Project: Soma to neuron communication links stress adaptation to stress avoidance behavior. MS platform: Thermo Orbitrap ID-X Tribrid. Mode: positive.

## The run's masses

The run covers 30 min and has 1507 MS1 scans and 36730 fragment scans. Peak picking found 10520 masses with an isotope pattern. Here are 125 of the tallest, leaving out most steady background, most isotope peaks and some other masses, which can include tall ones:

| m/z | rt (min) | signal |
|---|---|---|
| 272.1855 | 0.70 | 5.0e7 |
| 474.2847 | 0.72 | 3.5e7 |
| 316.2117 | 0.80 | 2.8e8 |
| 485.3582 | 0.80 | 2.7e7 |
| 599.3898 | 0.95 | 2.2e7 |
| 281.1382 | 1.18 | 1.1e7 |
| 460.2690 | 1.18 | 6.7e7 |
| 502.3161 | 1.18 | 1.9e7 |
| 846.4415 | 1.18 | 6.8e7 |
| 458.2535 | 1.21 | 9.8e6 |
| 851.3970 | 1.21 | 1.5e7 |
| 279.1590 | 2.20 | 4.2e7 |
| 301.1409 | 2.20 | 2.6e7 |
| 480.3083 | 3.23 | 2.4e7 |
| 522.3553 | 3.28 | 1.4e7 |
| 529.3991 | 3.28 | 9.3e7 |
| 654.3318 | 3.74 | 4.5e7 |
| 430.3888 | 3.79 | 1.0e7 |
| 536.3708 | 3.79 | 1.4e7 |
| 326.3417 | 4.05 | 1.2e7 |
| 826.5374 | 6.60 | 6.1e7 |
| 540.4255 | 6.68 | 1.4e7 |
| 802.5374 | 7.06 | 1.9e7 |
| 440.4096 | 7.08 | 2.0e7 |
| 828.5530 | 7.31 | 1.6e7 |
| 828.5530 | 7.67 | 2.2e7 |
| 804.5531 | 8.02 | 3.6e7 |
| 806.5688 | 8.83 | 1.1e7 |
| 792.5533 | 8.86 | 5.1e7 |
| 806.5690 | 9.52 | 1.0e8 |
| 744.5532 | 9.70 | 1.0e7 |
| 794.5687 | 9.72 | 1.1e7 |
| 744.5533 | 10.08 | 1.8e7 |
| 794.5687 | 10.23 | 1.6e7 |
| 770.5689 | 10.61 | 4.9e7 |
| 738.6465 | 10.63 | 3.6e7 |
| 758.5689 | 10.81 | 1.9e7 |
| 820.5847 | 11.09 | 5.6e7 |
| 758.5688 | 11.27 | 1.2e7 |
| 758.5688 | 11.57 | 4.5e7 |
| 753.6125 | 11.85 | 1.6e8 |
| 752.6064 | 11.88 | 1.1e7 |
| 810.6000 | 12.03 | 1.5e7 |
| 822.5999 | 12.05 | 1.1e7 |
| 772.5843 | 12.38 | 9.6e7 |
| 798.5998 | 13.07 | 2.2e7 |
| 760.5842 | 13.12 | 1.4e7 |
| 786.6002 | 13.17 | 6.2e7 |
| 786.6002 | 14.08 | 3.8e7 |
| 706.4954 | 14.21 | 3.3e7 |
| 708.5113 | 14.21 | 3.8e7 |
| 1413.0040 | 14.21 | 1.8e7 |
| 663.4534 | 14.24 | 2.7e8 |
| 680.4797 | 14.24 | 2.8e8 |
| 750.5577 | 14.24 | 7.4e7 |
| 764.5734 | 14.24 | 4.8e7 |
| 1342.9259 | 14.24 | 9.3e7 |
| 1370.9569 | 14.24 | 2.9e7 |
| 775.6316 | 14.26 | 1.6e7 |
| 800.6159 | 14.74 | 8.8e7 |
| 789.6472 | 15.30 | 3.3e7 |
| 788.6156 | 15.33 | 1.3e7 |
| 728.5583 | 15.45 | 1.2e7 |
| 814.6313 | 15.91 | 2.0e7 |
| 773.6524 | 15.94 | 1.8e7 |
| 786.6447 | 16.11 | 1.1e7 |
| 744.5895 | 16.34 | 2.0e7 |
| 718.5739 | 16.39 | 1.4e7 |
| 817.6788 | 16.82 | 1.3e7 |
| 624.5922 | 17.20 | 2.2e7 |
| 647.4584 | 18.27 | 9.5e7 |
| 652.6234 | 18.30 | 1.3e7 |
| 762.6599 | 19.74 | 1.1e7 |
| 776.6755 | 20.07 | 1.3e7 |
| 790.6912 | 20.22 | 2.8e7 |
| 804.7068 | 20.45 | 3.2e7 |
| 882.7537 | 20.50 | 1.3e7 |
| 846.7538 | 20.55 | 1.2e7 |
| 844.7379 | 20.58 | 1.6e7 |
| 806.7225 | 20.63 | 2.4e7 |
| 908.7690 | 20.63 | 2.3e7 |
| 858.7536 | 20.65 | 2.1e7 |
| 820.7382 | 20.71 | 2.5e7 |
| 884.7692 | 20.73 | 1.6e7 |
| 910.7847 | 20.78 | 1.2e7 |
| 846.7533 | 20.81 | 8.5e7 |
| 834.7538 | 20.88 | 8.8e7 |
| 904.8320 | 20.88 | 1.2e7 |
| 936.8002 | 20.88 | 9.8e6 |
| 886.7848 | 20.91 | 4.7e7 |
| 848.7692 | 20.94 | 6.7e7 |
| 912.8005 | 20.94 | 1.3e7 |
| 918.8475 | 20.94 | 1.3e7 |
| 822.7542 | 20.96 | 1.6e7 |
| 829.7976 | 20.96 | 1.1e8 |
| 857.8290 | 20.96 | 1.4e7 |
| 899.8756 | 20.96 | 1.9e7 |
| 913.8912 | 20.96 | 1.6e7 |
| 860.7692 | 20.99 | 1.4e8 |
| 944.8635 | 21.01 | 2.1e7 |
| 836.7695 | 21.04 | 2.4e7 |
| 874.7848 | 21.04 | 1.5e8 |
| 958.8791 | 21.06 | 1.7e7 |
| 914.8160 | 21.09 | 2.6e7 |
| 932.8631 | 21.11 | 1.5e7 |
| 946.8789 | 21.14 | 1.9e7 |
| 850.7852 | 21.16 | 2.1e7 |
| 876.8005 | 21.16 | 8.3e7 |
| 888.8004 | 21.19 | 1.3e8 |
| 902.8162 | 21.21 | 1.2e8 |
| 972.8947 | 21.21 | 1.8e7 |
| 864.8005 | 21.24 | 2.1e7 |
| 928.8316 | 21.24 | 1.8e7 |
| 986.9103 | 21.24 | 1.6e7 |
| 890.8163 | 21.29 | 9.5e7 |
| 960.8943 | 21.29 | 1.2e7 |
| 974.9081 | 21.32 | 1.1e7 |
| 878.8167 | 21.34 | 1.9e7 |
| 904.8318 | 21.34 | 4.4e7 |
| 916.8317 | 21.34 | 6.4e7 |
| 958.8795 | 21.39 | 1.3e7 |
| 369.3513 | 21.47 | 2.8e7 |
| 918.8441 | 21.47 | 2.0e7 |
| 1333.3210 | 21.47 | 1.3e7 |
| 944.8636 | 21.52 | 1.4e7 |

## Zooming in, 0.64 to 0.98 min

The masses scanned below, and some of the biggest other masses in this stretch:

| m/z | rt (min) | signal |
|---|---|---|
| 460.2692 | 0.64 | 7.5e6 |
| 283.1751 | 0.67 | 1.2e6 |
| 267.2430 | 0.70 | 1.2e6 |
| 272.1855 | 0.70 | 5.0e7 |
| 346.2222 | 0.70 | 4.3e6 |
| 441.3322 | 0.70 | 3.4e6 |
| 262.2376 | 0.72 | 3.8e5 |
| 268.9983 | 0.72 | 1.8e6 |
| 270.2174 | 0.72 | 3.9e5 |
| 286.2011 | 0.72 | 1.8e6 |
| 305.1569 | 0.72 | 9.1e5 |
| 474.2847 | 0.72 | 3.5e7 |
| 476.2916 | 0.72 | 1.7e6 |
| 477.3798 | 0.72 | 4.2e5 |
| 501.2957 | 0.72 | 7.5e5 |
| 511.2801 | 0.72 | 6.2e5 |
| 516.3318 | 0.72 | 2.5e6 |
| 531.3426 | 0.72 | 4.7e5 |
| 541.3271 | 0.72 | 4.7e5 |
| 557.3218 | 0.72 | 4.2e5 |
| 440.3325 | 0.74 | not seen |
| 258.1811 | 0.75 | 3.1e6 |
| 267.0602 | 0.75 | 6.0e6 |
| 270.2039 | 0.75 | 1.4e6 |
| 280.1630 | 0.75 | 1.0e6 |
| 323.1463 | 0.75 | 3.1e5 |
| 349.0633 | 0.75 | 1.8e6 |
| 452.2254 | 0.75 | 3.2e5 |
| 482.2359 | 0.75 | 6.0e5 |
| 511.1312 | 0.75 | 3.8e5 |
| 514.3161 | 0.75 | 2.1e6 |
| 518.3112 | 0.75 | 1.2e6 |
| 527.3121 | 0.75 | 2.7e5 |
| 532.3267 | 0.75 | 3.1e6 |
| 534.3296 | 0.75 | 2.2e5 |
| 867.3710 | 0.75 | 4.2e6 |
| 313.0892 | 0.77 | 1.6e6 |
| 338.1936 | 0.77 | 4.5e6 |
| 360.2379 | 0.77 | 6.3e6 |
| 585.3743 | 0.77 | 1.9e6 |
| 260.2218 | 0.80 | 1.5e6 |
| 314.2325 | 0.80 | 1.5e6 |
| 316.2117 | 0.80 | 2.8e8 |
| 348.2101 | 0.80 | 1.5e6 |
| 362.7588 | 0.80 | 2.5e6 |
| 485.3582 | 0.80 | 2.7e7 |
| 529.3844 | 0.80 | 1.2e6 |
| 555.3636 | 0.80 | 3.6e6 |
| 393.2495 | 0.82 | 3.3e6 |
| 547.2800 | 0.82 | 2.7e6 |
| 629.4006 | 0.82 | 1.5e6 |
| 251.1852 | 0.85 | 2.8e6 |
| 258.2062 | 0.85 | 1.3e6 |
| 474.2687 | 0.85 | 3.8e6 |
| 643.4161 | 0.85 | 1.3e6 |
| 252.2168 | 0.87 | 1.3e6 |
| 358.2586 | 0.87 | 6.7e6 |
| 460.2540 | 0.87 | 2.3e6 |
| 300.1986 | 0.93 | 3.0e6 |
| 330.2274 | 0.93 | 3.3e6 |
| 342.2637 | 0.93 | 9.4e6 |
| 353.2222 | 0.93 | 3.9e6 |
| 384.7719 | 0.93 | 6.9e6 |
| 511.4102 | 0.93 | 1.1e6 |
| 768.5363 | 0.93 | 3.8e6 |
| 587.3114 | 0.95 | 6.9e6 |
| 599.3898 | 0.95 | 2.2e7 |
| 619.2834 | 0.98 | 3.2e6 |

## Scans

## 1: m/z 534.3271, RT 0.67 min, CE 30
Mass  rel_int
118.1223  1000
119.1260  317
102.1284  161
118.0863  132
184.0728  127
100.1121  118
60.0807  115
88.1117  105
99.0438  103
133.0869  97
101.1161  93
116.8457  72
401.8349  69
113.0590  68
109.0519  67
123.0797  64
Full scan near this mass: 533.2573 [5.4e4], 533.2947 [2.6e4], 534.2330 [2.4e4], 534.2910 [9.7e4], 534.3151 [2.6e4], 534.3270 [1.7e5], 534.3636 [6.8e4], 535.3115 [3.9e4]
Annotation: Small ions: 118.1223 C6H16NO+, 118.0863 C5H12NO2+, 100.1121 C6H14N+, 99.0438 C5H7O2+, 88.1117 C5H14N+, 60.0807 C3H10N+. No formula scored well. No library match. The spectrum may be mixed.

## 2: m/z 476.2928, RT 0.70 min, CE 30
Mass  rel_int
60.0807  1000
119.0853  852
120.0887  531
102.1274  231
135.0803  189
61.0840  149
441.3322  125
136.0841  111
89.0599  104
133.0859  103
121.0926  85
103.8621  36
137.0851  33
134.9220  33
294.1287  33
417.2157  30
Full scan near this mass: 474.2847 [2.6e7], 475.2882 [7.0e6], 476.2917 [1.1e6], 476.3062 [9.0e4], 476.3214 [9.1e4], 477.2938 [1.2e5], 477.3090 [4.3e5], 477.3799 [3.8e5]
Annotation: Small ions: 135.0803 C9H11O+, 133.0859 C6H13O3+, 119.0853 C9H11+, 102.1274 C6H16N+, 89.0599 C4H9O2+, 60.0807 C3H10N+. No formula scored well. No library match.

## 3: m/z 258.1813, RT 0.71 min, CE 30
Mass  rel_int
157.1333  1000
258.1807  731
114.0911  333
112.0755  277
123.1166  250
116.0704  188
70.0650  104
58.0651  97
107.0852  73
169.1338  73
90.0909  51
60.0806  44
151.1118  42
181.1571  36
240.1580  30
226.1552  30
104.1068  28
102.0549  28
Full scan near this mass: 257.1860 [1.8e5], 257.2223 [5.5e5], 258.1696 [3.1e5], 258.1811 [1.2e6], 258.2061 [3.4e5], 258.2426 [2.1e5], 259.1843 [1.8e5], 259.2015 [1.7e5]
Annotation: Tentative composition C12H24N3O3+.
Annotated peaks:
- 58.0651: C3H8N+
- 60.0806: C3H10N+
- 70.0650: C4H8N+
- 90.0909: C4H12NO+
- 107.0852: C8H11+
- 112.0755: C6H10NO+
- 114.0911: C6H12NO+
- 116.0704: C5H10NO2+
- 123.1166: C9H15+
- 151.1118: C10H15O+
- 157.1333: C8H17N2O+
- 169.1338: C9H17N2O+ loss of C3H7NO2
- 258.1807: C12H24N3O3+ precursor

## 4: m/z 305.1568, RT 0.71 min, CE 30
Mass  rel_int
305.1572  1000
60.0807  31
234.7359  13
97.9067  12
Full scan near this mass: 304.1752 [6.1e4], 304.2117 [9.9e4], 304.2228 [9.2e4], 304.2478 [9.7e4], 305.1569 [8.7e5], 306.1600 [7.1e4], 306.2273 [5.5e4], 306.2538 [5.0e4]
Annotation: Composition C12H26NaO7+; not identified further. Another ion of the same compound would help confirm this.

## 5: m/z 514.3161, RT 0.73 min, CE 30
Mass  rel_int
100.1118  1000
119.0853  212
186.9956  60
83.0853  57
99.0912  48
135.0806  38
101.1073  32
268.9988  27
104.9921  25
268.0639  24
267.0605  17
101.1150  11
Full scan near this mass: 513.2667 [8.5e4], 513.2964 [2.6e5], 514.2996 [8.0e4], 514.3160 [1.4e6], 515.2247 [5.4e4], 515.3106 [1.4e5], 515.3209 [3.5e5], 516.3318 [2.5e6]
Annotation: Tentative composition C30H44NO6+. A better scan would help confirm this.
Annotated peaks:
- 83.0853: C6H11+
- 100.1118: C6H14N+
- 119.0853: C9H11+

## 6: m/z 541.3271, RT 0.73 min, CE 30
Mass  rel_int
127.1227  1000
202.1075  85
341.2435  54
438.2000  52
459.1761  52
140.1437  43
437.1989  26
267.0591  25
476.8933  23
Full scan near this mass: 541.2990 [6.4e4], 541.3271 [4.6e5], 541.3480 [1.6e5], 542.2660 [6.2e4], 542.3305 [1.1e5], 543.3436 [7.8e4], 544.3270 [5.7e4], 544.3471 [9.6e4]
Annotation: Tentative formulas, best first: C31H45N2O6+, score 0.55. If C31H45N2O6+: fragments: 341.2435 C18H33N2O4+, 202.1075 C9H16NO4+, 140.1437 C9H18N+, 127.1227 C7H15N2+. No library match.

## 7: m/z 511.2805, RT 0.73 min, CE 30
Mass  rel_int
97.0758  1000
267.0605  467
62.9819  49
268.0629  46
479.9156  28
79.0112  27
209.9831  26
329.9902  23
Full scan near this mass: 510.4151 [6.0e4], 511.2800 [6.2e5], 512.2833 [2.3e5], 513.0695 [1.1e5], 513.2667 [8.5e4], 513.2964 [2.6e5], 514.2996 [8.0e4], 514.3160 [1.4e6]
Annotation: Small ions: 97.0758 C5H9N2+. No formula scored well. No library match.

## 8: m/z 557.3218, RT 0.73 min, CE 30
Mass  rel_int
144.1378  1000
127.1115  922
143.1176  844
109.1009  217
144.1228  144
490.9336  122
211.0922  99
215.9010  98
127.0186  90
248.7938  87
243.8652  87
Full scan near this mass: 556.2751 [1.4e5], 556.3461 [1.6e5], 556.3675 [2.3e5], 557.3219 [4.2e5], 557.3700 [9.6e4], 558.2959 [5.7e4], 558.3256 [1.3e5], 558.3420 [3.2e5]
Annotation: Tentative formulas, best first: C31H45N2O7+, score 0.73. If C31H45N2O7+: assigned product ions: 211.0922 C6H15N2O6+, 144.1378 C8H18NO+, 143.1176 C7H15N2O+, 127.1115 C8H15O+, 109.1009 C8H13+. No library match.

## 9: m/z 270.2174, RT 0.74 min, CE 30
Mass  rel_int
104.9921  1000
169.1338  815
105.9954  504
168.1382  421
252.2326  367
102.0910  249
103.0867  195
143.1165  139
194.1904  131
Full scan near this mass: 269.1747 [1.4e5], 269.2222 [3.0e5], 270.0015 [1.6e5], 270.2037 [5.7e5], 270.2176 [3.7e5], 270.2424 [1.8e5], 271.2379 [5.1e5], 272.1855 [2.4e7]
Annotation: Small ions: 168.1382 C10H18NO+, 103.0867 C4H11N2O+, 102.0910 C5H12NO+. No formula scored well. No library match. The spectrum may be mixed.

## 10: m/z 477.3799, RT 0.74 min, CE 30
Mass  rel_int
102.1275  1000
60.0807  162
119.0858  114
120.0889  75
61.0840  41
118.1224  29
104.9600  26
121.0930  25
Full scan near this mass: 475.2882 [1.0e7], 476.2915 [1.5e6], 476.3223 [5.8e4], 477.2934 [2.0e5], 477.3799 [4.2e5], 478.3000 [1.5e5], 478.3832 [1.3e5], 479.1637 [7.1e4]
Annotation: Tentative formulas, best first: C27H49N4O3+, score 0.74. The first would be C27H48N4O3 as [M+H]+. If C27H49N4O3+: assigned ions: 119.0858 C9H11+, 102.1275 C6H16N+, 60.0807 C3H10N+. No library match.

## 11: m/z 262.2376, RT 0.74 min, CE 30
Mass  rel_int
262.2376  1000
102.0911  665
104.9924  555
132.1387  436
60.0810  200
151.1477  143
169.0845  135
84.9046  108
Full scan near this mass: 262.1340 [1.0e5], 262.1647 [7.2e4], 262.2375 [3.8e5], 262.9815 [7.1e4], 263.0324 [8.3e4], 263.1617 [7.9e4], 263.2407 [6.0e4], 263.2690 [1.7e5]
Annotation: Small ions: 102.0911 C5H12NO+, 60.0810 C3H10N+. No formula scored well. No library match. The spectrum may be mixed.

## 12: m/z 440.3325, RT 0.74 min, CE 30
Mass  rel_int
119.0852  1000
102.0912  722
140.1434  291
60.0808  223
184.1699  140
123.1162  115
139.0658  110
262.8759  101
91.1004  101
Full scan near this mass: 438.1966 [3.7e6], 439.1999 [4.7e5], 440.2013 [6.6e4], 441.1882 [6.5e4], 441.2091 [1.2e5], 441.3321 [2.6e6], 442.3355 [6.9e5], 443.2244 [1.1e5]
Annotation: Small ions: 140.1434 C9H18N+, 123.1162 C9H15+, 119.0852 C9H11+, 102.0912 C5H12NO+, 60.0808 C3H10N+. No formula scored well. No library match.

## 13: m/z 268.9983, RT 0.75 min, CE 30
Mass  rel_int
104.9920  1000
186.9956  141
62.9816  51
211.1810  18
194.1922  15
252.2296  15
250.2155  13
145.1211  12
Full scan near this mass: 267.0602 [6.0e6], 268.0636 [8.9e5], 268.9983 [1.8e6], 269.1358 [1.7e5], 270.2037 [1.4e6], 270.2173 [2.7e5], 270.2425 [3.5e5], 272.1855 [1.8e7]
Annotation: Reads as salt cluster ion (C6H9O6Na4+).

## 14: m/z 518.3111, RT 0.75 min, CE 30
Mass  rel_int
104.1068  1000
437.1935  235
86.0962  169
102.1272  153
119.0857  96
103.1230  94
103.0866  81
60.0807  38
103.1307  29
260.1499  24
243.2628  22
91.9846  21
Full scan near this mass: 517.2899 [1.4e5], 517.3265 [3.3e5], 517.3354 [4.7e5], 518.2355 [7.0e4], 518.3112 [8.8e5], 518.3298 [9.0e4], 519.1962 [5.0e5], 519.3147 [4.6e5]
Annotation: Small ions: 119.0857 C9H11+, 104.1068 C5H14NO+, 103.1230 C5H15N2+, 103.0866 C4H11N2O+, 102.1272 C6H16N+, 86.0962 C5H12N+. Often a marker: 104.1068 (choline), 86.0962 (leucine or isoleucine immonium); isomers are possible. No formula scored well. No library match.

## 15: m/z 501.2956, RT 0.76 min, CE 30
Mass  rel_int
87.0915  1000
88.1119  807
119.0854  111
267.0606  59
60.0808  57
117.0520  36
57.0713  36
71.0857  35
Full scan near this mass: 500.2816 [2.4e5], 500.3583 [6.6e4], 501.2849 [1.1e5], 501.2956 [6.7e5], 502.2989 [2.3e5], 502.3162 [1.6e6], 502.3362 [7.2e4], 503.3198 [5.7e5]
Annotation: Tentative formulas, best first: C28H41N2O6+, score 0.87. If C28H41N2O6+: fragment formulas: 267.0606 C11H11N2O6+, 119.0854 C9H11+, 88.1119 C5H14N+, 87.0915 C4H11N2+, 60.0808 C3H10N+. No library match.

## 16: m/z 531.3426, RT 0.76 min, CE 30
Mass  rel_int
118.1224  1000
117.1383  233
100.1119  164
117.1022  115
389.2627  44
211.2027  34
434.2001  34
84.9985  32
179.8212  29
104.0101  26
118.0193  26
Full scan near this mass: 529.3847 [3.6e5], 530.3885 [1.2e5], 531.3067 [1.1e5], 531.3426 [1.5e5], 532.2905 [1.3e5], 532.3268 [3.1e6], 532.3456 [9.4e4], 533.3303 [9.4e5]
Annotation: Tentative composition C30H47N2O6+. Another ion of the same compound would help confirm this.
Annotated peaks:
- 100.1119: C6H14N+
- 117.1022: C5H13N2O+
- 117.1383: C6H17N2+
- 118.1224: C6H16NO+

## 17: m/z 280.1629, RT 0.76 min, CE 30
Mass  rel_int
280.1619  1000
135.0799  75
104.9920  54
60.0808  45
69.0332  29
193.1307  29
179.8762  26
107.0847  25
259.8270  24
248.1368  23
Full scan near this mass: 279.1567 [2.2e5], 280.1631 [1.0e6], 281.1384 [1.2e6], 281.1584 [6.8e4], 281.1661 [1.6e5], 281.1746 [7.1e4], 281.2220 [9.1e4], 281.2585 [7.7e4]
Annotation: Tentative composition C12H23N3NaO3+. Another ion of the same compound would help confirm this.
Annotated peaks:
- 60.0808: C3H10N+
- 69.0332: C4H5O+
- 107.0847: C8H11+
- 135.0799: C9H11O+
- 193.1307: C9H18N2NaO+ loss of C3H5NO2
- 248.1368: C11H19N3NaO2+ loss of CH4O
- 280.1619: C12H23N3NaO3+ precursor

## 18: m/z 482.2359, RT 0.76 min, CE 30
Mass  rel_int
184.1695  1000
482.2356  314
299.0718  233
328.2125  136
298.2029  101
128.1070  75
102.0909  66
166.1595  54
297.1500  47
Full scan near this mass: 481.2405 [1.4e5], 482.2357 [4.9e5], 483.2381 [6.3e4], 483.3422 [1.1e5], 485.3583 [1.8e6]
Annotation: Small ions: 128.1070 C7H14NO+, 102.0909 C5H12NO+. No formula scored well. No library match.

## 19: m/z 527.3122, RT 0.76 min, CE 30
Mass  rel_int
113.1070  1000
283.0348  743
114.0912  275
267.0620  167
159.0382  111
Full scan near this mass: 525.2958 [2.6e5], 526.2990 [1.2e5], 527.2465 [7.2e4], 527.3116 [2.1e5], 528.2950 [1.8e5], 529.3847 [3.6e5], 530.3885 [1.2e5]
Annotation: Small ions: 114.0912 C6H12NO+, 113.1070 C6H13N2+. No formula scored well. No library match.

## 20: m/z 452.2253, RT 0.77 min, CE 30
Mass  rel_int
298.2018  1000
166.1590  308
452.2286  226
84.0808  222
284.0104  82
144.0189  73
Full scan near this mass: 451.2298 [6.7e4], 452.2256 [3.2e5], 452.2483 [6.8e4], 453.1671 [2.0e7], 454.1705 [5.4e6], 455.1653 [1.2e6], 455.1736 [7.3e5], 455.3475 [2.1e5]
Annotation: Small ions: 166.1590 C11H20N+, 84.0808 C5H10N+. Often a marker: 84.0808 (lysine or pipecolate immonium); isomers are possible. No formula scored well. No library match.

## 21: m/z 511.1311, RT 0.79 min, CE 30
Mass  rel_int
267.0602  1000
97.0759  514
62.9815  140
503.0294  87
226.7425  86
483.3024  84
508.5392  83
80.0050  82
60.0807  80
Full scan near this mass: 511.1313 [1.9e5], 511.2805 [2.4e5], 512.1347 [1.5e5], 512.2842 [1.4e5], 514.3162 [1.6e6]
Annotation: Small ions: 97.0759 C5H9N2+, 60.0807 C3H10N+. No formula scored well. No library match. The spectrum may be mixed.

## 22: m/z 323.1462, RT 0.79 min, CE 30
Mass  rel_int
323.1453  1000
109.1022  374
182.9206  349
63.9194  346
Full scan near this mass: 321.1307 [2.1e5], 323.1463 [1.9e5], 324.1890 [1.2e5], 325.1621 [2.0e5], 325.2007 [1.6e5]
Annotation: Tentative composition C15H24NaO6+. Another ion of the same compound would help confirm this.

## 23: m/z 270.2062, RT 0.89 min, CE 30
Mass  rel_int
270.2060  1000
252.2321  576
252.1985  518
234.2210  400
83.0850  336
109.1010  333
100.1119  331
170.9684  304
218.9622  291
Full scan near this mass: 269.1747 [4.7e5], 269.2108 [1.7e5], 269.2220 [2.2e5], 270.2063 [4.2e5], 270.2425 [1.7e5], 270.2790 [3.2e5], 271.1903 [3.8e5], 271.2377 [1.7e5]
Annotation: Tentative composition C15H28NO3+. A better scan would help confirm this. The spectrum may be mixed.

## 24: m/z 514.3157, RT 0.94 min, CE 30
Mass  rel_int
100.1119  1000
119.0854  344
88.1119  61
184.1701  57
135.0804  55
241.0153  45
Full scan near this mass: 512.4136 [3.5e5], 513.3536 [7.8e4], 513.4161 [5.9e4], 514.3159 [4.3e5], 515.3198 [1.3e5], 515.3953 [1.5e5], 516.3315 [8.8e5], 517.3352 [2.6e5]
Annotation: Tentative composition C30H44NO6+.
Annotated peaks:
- 88.1119: C5H14N+
- 100.1119: C6H14N+
- 119.0854: C9H11+
- 135.0804: C9H11O+
- 184.1701: C11H22NO+

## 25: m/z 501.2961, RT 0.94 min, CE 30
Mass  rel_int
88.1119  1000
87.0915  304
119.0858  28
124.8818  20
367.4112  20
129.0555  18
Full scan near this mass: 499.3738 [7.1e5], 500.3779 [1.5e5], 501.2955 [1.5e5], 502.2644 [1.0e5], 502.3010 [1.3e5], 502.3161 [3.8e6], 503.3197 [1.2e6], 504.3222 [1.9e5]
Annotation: Small ions: 88.1119 C5H14N+, 87.0915 C4H11N2+. No formula scored well. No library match.

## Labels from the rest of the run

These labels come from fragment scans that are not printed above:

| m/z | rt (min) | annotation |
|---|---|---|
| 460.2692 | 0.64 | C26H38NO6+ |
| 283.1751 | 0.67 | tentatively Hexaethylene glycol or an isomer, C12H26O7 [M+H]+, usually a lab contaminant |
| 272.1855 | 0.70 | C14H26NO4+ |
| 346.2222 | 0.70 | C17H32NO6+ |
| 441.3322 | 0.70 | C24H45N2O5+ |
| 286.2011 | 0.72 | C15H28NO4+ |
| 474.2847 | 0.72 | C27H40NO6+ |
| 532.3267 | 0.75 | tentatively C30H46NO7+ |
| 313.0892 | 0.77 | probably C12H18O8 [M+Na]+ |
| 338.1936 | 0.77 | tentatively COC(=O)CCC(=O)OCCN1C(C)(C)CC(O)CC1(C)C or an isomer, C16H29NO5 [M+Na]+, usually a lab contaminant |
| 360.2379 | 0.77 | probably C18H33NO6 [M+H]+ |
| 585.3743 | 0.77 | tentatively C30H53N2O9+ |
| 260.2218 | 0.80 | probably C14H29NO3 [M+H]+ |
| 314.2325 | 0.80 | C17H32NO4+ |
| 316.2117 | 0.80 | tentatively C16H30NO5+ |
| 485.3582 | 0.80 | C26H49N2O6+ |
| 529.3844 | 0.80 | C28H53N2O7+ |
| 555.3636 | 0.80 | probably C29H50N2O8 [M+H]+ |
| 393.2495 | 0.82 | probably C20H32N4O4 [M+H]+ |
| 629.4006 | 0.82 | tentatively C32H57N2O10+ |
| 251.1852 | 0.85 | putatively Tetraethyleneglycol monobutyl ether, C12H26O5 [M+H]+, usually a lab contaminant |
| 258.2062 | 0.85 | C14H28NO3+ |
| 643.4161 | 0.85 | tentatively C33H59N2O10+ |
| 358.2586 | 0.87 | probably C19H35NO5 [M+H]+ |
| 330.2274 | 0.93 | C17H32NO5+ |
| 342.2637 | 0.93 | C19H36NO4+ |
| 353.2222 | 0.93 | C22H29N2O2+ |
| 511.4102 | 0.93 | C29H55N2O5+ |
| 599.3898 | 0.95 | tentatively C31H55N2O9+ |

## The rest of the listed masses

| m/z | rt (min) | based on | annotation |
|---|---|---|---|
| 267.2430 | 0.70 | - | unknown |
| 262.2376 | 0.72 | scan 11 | unknown |
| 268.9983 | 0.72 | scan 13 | probably a salt cluster ion |
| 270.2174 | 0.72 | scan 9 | unknown |
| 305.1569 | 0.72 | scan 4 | probably C12H26NaO7+ |
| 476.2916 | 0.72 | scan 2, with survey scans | probably an isotope peak of 474.2847 |
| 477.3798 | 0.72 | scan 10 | unknown |
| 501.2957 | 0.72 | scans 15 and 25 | unknown |
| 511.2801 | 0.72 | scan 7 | unknown |
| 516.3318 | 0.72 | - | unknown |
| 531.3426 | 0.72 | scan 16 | tentatively C30H47N2O6+ |
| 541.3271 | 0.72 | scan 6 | unknown |
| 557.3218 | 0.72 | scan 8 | unknown |
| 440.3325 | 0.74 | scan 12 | unknown |
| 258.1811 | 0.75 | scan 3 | tentatively C12H24N3O3+ |
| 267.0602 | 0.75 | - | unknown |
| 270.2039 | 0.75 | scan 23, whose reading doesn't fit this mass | unknown |
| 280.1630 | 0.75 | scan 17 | tentatively C12H23N3NaO3+ |
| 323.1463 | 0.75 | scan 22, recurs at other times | tentatively C15H24NaO6+ (perhaps background, or a peak's tail) |
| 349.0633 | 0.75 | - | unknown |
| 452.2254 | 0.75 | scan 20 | unknown |
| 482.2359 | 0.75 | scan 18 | unknown |
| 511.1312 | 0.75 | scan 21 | unknown |
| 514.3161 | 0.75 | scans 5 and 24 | tentatively C30H44NO6+ |
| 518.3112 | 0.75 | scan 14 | unknown |
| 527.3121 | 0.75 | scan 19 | unknown |
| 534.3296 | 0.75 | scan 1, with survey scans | probably an isotope peak of 532.3267 |
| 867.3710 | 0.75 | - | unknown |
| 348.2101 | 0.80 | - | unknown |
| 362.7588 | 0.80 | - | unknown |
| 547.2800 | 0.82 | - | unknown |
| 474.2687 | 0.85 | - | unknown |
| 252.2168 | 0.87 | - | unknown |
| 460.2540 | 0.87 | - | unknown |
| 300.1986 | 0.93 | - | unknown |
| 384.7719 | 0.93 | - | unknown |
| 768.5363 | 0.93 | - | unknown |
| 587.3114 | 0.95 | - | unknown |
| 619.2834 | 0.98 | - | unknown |